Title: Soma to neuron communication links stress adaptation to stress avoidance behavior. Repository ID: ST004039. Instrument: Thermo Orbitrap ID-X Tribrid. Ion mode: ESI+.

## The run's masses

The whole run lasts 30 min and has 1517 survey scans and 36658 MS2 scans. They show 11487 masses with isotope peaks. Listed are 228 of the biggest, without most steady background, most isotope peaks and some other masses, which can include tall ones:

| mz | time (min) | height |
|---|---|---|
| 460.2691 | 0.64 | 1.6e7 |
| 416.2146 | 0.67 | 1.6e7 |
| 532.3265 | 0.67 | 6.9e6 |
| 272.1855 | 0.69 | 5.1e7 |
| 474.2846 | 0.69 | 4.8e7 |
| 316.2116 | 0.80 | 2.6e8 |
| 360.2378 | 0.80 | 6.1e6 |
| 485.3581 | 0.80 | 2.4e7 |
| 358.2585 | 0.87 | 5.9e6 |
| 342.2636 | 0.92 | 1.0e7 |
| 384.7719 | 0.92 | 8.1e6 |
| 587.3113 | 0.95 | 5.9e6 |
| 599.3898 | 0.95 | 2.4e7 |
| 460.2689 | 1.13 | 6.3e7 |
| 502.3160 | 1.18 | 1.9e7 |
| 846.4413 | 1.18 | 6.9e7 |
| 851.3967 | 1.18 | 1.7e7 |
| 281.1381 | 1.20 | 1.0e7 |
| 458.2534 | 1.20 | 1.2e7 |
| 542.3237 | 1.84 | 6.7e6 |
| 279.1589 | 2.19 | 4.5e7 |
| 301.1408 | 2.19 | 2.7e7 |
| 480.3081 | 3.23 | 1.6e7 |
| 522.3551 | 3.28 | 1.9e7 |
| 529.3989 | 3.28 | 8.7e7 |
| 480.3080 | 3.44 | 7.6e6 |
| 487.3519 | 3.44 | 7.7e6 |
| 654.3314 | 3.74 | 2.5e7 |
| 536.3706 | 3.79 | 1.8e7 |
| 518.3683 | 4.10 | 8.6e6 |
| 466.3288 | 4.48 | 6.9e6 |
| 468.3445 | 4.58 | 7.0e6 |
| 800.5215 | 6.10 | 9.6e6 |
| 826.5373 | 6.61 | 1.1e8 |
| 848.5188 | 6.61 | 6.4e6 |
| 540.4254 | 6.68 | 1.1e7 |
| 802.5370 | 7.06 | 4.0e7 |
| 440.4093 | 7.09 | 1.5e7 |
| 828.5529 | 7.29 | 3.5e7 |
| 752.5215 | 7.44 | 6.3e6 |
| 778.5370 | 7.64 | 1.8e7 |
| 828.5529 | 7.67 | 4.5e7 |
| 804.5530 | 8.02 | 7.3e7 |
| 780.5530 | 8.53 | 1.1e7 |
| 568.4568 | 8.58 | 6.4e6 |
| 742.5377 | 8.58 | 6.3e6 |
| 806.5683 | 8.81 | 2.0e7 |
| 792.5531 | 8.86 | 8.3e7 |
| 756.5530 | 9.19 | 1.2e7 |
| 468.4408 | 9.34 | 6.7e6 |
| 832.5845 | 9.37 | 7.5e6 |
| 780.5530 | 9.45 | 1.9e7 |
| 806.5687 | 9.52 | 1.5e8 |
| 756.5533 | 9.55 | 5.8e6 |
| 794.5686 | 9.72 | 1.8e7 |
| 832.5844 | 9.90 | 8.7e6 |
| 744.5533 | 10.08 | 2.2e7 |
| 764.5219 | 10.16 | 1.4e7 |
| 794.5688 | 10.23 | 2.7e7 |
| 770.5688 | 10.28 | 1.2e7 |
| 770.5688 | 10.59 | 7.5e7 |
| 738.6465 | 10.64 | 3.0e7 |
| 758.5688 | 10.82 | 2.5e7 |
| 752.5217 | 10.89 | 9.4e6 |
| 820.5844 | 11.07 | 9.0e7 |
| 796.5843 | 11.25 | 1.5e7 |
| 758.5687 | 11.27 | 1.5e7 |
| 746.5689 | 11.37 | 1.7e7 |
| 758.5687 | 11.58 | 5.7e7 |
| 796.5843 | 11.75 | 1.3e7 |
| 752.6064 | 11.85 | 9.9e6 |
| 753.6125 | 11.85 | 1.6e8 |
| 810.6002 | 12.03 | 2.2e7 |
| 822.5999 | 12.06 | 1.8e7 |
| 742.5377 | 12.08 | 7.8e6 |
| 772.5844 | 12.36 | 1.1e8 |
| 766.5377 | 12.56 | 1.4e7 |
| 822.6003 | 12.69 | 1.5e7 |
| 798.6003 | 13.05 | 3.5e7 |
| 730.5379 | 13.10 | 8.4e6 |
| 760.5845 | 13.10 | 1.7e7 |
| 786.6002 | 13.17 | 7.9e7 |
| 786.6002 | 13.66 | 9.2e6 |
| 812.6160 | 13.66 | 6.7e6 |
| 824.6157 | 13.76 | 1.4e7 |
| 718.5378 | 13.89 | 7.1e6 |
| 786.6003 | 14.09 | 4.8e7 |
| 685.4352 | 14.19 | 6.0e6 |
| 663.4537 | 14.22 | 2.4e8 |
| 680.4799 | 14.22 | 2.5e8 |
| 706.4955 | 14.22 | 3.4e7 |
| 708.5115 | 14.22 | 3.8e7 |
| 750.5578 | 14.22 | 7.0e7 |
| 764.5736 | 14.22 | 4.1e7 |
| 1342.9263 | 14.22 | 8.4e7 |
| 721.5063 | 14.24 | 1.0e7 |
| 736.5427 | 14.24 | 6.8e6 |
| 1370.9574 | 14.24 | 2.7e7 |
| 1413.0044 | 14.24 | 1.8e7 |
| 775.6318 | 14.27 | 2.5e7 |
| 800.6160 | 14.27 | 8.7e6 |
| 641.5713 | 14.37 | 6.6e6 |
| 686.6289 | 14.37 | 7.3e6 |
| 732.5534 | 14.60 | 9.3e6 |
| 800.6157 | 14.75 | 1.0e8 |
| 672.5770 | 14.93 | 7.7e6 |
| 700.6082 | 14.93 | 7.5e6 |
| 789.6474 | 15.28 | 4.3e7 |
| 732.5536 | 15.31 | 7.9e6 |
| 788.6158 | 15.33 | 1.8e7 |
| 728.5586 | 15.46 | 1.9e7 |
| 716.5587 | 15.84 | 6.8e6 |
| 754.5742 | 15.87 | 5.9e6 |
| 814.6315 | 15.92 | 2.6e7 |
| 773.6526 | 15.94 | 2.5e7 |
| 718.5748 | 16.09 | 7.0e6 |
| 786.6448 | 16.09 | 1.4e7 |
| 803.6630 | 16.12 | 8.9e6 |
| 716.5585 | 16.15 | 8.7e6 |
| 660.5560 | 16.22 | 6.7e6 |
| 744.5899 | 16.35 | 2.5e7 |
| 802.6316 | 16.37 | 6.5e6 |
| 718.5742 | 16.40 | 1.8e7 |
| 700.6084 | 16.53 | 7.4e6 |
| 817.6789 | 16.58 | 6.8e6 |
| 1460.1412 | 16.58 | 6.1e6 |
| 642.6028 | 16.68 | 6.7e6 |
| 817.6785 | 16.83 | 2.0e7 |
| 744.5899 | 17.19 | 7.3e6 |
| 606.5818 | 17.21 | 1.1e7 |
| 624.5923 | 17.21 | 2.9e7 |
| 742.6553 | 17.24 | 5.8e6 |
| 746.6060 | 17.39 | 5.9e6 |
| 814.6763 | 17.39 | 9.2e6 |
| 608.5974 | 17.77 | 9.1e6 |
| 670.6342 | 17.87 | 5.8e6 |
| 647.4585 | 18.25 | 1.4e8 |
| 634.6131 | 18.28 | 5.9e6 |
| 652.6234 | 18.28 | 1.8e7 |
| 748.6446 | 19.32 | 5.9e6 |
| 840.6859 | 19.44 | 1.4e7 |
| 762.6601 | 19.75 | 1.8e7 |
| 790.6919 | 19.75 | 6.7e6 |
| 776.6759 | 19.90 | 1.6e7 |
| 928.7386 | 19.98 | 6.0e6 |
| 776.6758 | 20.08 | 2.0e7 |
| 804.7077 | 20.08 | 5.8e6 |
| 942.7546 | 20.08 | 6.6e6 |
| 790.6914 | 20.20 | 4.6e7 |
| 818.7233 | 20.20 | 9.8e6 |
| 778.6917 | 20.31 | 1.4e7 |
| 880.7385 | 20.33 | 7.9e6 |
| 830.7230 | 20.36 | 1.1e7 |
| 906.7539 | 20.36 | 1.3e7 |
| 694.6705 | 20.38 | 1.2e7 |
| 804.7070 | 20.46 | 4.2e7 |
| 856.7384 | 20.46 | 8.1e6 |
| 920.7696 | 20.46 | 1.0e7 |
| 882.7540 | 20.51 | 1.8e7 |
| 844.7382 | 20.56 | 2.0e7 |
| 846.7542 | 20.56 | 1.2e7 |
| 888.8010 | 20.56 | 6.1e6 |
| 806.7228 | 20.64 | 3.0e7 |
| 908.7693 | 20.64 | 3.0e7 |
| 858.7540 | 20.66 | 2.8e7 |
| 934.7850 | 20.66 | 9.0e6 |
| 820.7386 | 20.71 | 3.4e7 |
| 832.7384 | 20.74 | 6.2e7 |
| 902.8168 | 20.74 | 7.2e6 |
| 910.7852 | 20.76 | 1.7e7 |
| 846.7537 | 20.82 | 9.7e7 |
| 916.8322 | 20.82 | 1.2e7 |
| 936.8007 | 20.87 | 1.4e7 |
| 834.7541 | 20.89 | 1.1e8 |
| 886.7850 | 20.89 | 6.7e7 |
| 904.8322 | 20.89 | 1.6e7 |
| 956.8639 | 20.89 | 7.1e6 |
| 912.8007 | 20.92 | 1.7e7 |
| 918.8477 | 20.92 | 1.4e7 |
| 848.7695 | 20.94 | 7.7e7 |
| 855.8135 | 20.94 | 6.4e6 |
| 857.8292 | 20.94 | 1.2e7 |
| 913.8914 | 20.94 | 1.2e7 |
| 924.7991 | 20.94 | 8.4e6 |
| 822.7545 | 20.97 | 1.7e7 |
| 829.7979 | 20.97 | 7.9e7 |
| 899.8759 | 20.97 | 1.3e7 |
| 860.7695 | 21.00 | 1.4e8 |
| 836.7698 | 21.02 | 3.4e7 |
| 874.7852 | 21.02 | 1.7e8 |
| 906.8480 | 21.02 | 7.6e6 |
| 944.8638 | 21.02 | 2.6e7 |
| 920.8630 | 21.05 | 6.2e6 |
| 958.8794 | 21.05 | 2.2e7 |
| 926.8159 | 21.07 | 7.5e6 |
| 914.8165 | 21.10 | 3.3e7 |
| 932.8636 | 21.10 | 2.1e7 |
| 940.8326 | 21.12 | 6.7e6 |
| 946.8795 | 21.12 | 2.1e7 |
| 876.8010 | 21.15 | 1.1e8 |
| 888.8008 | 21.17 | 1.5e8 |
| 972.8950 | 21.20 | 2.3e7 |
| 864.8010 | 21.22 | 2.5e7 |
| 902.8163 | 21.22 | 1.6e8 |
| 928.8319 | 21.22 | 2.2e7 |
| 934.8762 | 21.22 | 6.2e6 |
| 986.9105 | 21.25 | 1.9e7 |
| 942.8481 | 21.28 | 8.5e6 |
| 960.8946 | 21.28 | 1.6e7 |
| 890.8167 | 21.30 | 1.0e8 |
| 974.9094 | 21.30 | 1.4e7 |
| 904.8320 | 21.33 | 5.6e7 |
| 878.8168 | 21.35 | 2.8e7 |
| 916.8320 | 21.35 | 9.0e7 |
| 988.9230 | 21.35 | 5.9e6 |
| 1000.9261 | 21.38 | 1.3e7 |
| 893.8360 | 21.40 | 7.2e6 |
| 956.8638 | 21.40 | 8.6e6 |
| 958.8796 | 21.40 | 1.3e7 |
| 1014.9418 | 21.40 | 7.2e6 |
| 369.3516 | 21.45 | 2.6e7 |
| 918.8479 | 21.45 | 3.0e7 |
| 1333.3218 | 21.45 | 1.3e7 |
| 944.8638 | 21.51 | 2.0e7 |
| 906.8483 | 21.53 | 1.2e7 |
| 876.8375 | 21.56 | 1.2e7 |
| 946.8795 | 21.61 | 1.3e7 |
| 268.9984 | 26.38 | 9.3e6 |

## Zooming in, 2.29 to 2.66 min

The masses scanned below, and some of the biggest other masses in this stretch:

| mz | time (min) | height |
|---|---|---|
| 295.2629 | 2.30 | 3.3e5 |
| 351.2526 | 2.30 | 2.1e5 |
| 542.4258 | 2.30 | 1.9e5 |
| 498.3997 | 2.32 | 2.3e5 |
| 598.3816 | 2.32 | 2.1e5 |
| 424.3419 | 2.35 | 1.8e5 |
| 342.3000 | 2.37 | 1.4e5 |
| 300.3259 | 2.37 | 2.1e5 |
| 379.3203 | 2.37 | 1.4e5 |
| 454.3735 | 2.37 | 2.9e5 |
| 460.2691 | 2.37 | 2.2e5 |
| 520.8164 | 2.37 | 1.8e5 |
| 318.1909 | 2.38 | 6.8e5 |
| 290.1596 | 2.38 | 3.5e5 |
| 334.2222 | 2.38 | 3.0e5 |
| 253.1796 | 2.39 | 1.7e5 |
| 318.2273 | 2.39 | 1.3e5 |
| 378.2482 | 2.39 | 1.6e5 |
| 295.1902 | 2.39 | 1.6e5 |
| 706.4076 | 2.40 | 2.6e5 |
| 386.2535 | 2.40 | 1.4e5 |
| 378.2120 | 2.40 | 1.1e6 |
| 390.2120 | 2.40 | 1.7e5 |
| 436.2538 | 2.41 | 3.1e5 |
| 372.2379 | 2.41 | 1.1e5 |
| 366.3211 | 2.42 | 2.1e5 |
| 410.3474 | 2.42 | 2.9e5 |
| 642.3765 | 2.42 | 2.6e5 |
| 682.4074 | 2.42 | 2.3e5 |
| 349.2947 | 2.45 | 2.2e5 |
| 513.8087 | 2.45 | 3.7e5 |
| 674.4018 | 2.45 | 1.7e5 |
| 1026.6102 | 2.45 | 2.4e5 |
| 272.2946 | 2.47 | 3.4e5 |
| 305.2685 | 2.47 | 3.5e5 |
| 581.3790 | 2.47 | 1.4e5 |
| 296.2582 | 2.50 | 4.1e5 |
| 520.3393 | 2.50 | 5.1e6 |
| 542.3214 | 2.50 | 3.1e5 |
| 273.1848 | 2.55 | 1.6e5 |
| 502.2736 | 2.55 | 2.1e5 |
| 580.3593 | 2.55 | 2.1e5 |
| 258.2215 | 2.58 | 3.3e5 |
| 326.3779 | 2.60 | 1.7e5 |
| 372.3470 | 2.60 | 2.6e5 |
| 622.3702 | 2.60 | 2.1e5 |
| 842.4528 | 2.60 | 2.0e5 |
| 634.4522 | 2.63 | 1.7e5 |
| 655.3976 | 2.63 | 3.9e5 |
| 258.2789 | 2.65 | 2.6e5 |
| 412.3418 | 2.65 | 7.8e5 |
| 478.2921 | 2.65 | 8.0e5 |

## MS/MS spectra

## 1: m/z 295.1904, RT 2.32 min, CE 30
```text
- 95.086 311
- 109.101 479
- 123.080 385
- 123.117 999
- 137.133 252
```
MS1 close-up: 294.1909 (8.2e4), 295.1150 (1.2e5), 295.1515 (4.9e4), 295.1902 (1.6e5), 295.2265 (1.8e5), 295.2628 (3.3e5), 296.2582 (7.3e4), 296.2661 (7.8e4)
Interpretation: Ion formula C17H27O4+; adduct and structure open.
Peak formulas, by exact mass: 95.086 C7H11+; 109.101 C8H13+; 123.080 C8H11O+; 123.117 C9H15+

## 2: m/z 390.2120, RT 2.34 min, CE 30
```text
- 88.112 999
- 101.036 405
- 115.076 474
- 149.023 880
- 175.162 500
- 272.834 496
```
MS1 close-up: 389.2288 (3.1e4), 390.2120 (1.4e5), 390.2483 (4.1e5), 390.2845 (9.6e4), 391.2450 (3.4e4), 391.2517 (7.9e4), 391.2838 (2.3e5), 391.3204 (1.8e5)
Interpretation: Best ion formula, uncertain: C18H32NO8+. This scan alone may not settle the call. The spectrum may be mixed.
Peak formulas, by exact mass: 115.076 C6H11O2+; 149.023 C8H5O3+

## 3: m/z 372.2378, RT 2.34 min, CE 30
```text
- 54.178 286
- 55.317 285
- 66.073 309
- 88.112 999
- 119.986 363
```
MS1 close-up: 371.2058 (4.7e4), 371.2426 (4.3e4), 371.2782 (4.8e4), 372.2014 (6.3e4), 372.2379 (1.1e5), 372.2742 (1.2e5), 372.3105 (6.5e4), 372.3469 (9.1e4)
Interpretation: Best ion formula, uncertain: C19H34NO6+. Another ion of the same compound would help confirm this. Some main peaks are unassigned, so the spectrum may be mixed. The spectrum may be mixed.

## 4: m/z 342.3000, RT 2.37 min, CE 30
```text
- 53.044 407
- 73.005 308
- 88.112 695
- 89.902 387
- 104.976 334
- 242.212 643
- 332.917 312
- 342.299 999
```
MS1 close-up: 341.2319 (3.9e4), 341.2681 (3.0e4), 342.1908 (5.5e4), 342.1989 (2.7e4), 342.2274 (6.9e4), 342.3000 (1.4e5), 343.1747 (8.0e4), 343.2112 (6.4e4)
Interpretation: Best ion formula, uncertain: C20H40NO3+. The spectrum may be mixed.

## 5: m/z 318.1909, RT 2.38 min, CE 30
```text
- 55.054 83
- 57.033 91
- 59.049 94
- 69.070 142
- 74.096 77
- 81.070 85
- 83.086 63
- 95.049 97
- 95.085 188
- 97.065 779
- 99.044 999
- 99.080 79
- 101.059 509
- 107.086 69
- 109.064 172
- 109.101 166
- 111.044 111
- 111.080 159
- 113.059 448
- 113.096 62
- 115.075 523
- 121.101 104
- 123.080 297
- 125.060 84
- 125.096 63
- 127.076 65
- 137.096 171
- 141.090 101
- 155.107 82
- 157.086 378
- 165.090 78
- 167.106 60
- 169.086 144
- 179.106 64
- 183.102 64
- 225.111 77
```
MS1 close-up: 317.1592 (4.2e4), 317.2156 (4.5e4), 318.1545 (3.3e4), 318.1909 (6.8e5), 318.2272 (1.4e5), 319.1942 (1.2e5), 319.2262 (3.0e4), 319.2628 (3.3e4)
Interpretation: Ion formula C15H28NO6+; adduct and structure open.
Peak formulas, by exact mass: 55.054 C4H7+; 57.033 C3H5O+; 59.049 C3H7O+; 69.070 C5H9+; 81.070 C6H9+; 83.086 C6H11+; 95.049 C6H7O+; 95.085 C7H11+; 97.065 C6H9O+; 99.044 C5H7O2+; 99.080 C6H11O+; 101.059 C5H9O2+; 107.086 C8H11+; 109.064 C7H9O+; 109.101 C8H13+; 111.044 C6H7O2+; 111.080 C7H11O+; 113.059 C6H9O2+; 113.096 C7H13O+; 115.075 C6H11O2+; 121.101 C9H13+; 123.080 C8H11O+; 125.060 C7H9O2+; 125.096 C8H13O+; 127.076 C7H11O2+; 137.096 C9H13O+; 141.090 C8H13O2+; 155.107 C9H15O2+; 157.086 C8H13O3+; 165.090 C10H13O2+; 167.106 C10H15O2+; 169.086 C9H13O3+; 183.102 C10H15O3+; 225.111 C12H17O4+

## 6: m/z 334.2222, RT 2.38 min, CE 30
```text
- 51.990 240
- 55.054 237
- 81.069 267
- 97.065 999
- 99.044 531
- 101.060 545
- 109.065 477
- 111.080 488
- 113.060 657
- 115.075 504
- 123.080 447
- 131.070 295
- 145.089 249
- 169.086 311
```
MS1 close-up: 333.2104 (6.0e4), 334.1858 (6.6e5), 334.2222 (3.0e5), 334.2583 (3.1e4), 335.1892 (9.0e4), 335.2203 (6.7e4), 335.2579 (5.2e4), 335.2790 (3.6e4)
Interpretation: Ion formula C16H32NO6+; adduct and structure open.
Peak formulas, by exact mass: 55.054 C4H7+; 81.069 C6H9+; 97.065 C6H9O+; 99.044 C5H7O2+; 101.060 C5H9O2+; 109.065 C7H9O+; 111.080 C7H11O+; 113.060 C6H9O2+; 115.075 C6H11O2+; 123.080 C8H11O+; 131.070 C6H11O3+; 169.086 C9H13O3+

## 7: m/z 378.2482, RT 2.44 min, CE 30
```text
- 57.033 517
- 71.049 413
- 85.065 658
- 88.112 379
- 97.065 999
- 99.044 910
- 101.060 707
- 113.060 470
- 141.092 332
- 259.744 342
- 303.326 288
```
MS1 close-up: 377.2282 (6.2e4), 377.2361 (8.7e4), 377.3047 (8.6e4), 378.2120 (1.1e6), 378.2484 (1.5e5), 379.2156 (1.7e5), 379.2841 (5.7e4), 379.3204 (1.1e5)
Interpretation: Ion formula C18H36NO7+; adduct and structure open.
Peak formulas, by exact mass: 57.033 C3H5O+; 71.049 C4H7O+; 85.065 C5H9O+; 97.065 C6H9O+; 99.044 C5H7O2+; 101.060 C5H9O2+; 113.060 C6H9O2+; 141.092 C8H13O2+

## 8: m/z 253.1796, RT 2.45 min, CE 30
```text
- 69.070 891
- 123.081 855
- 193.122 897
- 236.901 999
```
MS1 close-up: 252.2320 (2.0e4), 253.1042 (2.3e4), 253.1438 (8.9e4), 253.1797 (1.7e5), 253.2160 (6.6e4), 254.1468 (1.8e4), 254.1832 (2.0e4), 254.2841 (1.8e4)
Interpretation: Best ion formula, uncertain: C15H25O3+. The spectrum may be mixed.

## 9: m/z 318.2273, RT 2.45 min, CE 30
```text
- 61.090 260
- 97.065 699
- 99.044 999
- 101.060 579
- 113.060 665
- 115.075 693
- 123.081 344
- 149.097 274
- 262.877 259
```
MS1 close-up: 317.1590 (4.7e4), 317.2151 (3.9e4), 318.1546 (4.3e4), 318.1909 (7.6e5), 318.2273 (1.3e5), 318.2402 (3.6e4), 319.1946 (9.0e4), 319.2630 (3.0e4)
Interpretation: Best ion formula, uncertain: C16H32NO5+. The spectrum may be mixed.
Peak formulas, by exact mass: 97.065 C6H9O+; 99.044 C5H7O2+; 101.060 C5H9O2+; 113.060 C6H9O2+; 115.075 C6H11O2+; 123.081 C8H11O+

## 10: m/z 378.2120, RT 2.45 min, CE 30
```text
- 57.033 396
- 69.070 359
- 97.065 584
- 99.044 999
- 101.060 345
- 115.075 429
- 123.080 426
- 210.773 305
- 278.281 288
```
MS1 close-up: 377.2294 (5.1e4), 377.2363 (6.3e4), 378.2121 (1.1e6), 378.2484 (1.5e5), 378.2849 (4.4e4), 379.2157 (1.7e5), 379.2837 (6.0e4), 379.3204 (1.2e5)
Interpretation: Ion C17H32NO8+, likely [M+NH4]+ of C17H28O8; structure open.
Peak formulas, by exact mass: 57.033 C3H5O+; 69.070 C5H9+; 97.065 C6H9O+; 99.044 C5H7O2+; 101.060 C5H9O2+; 115.075 C6H11O2+; 123.080 C8H11O+
Chance of each structure for C17H28O8 [M+NH4]+: 0.28 C(OCC(COCC1CO1)(COCC1CO1)COCC1CO1)C1CO1; 0.05 CCC(=O)OCC(COC(=O)CC)(COC(=O)CC)COC(=O)CC; 0.67 not listed

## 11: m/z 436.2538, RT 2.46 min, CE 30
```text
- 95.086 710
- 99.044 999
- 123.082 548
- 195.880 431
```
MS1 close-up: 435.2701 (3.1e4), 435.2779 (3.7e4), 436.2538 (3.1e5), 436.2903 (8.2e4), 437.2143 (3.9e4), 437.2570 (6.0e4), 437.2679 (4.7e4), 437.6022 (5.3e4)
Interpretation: Best ion formula, uncertain: C20H38NO9+. Another ion of the same compound would help confirm this.
Peak formulas, by exact mass: 95.086 C7H11+; 99.044 C5H7O2+

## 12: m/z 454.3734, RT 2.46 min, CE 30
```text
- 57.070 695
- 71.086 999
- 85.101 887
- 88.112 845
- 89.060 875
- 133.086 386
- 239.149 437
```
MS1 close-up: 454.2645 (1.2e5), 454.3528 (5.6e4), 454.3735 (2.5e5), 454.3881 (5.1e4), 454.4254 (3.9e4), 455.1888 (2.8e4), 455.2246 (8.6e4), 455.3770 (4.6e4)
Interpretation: Best ion formula, uncertain: C23H52NO7+. The spectrum may be mixed.
Peak formulas, by exact mass: 57.070 C4H9+; 71.086 C5H11+; 85.101 C6H13+; 89.060 C4H9O2+; 133.086 C6H13O3+; 239.149 C10H23O6+

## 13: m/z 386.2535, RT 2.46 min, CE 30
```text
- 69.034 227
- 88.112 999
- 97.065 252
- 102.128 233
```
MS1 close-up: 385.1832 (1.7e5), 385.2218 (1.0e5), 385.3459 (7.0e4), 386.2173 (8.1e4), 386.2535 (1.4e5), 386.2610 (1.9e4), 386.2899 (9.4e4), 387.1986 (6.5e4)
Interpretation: Best ion formula, uncertain: C20H36NO6+. The spectrum may be mixed.
Peak formulas, by exact mass: 69.034 C4H5O+; 88.112 C5H14N+; 97.065 C6H9O+; 102.128 C6H16N+

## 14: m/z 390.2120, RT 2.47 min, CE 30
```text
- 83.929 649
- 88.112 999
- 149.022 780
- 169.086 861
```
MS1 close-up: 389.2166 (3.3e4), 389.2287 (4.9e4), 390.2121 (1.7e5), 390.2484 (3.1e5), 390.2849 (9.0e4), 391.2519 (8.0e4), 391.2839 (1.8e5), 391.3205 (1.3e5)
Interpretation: Best ion formula, uncertain: C18H32NO8+. This scan alone may not settle the call. The spectrum may be mixed.
Peak formulas, by exact mass: 88.112 C5H14N+; 149.022 C8H5O3+; 169.086 C9H13O3+

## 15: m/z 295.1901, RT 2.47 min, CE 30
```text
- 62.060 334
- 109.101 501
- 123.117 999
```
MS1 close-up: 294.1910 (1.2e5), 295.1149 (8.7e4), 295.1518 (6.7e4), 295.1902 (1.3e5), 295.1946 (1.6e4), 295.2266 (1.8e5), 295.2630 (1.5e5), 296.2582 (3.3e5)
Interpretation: Ion C17H27O4+, likely [M+H]+ of C17H26O4; structure open. The spectrum may be mixed.
Peak formulas, by exact mass: 109.101 C8H13+; 123.117 C9H15+

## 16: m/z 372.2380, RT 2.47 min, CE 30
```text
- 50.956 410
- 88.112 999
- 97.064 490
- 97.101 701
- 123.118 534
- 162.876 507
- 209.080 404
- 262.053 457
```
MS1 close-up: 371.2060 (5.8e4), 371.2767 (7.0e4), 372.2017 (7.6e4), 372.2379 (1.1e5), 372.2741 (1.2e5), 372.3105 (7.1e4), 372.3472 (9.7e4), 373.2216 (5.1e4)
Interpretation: Best ion formula, uncertain: C19H34NO6+. Another ion of the same compound would help confirm this. The spectrum may be mixed.

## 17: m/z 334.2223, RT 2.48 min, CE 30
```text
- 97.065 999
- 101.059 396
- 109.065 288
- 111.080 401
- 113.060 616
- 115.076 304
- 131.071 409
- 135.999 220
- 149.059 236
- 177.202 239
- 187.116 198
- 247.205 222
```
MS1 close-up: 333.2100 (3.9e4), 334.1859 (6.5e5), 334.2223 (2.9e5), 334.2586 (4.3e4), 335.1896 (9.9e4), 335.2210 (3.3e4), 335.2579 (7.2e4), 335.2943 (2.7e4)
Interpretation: Ion C16H32NO6+, likely [M+NH4]+ of C16H28O6; structure open. The spectrum may be mixed.
Peak formulas, by exact mass: 97.065 C6H9O+; 101.059 C5H9O2+; 109.065 C7H9O+; 111.080 C7H11O+; 113.060 C6H9O2+; 131.071 C6H11O3+; 149.059 C9H9O2+

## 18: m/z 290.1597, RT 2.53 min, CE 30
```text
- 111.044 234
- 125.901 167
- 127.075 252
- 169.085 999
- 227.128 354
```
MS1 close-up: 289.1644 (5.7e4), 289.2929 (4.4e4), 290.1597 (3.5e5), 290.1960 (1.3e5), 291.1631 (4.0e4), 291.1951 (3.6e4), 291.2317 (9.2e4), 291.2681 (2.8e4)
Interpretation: Ion formula C13H24NO6+; adduct and structure open.
Peak formulas, by exact mass: 111.044 C6H7O2+; 127.075 C7H11O2+; 169.085 C9H13O3+; 227.128 C12H19O4+ (loss of CH5NO2)

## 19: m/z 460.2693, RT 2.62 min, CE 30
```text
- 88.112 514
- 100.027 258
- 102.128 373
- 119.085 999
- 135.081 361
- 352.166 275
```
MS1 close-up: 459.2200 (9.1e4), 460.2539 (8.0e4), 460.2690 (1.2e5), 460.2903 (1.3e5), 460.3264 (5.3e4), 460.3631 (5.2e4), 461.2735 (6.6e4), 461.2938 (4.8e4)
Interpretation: Best ion formula, uncertain: C26H38NO6+. This scan alone may not settle the call. The spectrum may be mixed.
Peak formulas, by exact mass: 119.085 C9H11+; 135.081 C9H11O+

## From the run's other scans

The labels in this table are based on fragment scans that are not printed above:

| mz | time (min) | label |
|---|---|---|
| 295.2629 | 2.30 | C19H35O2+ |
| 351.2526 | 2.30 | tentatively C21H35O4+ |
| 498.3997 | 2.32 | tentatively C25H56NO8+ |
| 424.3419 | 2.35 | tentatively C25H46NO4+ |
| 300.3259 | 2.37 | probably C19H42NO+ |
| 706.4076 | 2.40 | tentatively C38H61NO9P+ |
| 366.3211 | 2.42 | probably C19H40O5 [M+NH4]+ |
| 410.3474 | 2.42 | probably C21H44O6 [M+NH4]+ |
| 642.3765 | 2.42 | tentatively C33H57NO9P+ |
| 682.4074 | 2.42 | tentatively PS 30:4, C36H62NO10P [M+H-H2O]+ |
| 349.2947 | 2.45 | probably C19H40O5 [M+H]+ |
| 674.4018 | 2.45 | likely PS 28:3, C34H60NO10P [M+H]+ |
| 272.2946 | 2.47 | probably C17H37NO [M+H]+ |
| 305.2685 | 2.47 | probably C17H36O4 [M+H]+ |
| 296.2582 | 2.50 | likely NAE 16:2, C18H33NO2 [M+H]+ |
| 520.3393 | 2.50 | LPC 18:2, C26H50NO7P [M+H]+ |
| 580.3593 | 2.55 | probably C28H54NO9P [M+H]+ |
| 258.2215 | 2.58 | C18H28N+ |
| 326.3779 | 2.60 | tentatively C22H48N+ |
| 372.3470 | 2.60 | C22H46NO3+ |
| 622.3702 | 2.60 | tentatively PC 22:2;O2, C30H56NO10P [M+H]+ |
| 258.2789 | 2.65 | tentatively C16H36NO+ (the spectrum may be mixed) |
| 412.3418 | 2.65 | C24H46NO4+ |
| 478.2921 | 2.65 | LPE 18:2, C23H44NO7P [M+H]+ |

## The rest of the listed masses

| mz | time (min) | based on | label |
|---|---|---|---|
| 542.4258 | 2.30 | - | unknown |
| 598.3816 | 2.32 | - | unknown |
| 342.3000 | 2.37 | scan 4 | tentatively C20H40NO3+ (the spectrum may be mixed) |
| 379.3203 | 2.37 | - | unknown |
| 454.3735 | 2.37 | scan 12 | tentatively C23H52NO7+ (the spectrum may be mixed) |
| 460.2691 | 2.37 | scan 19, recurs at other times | tentatively C26H38NO6+ (the spectrum may be mixed) (perhaps background, or a peak's tail) |
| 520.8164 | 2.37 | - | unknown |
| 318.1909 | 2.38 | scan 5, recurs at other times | C15H28NO6+ (perhaps background, or a peak's tail) |
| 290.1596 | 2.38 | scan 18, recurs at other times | C13H24NO6+ (perhaps background, or a peak's tail) |
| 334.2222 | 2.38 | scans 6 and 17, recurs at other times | probably C16H28O6 [M+NH4]+ (the spectrum may be mixed) (perhaps background, or a peak's tail) |
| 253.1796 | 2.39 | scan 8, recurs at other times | tentatively C15H25O3+ (the spectrum may be mixed) (perhaps background, or a peak's tail) |
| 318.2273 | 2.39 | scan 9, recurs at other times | tentatively C16H32NO5+ (the spectrum may be mixed) (perhaps background, or a peak's tail) |
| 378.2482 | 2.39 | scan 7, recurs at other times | C18H36NO7+ (perhaps background, or a peak's tail) |
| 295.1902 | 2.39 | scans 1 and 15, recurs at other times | probably C17H26O4 [M+H]+ (the spectrum may be mixed) (perhaps background, or a peak's tail) |
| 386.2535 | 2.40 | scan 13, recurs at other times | tentatively C20H36NO6+ (the spectrum may be mixed) (perhaps background, or a peak's tail) |
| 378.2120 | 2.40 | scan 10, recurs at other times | probably C17H28O8 [M+NH4]+ (perhaps background, or a peak's tail) |
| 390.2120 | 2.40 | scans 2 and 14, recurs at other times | tentatively C18H32NO8+ (the spectrum may be mixed) (perhaps background, or a peak's tail) |
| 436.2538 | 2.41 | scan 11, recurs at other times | tentatively C20H38NO9+ (perhaps background, or a peak's tail) |
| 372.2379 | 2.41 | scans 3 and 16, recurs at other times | tentatively C19H34NO6+ (the spectrum may be mixed) (perhaps background, or a peak's tail) |
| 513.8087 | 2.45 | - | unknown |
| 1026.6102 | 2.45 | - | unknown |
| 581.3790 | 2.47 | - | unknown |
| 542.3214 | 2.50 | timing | probably [M+Na]+ of the molecule that gives 520.3393 (LPC 18:2) |
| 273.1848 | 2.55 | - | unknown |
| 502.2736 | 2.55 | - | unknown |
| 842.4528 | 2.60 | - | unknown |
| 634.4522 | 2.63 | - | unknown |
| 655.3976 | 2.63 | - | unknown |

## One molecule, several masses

- At 2.50 min, 2 masses probably come from one molecule, LPC 18:2 (C26H50NO7P): 520.3393 [M+H]+ and 542.3214 [M+Na]+.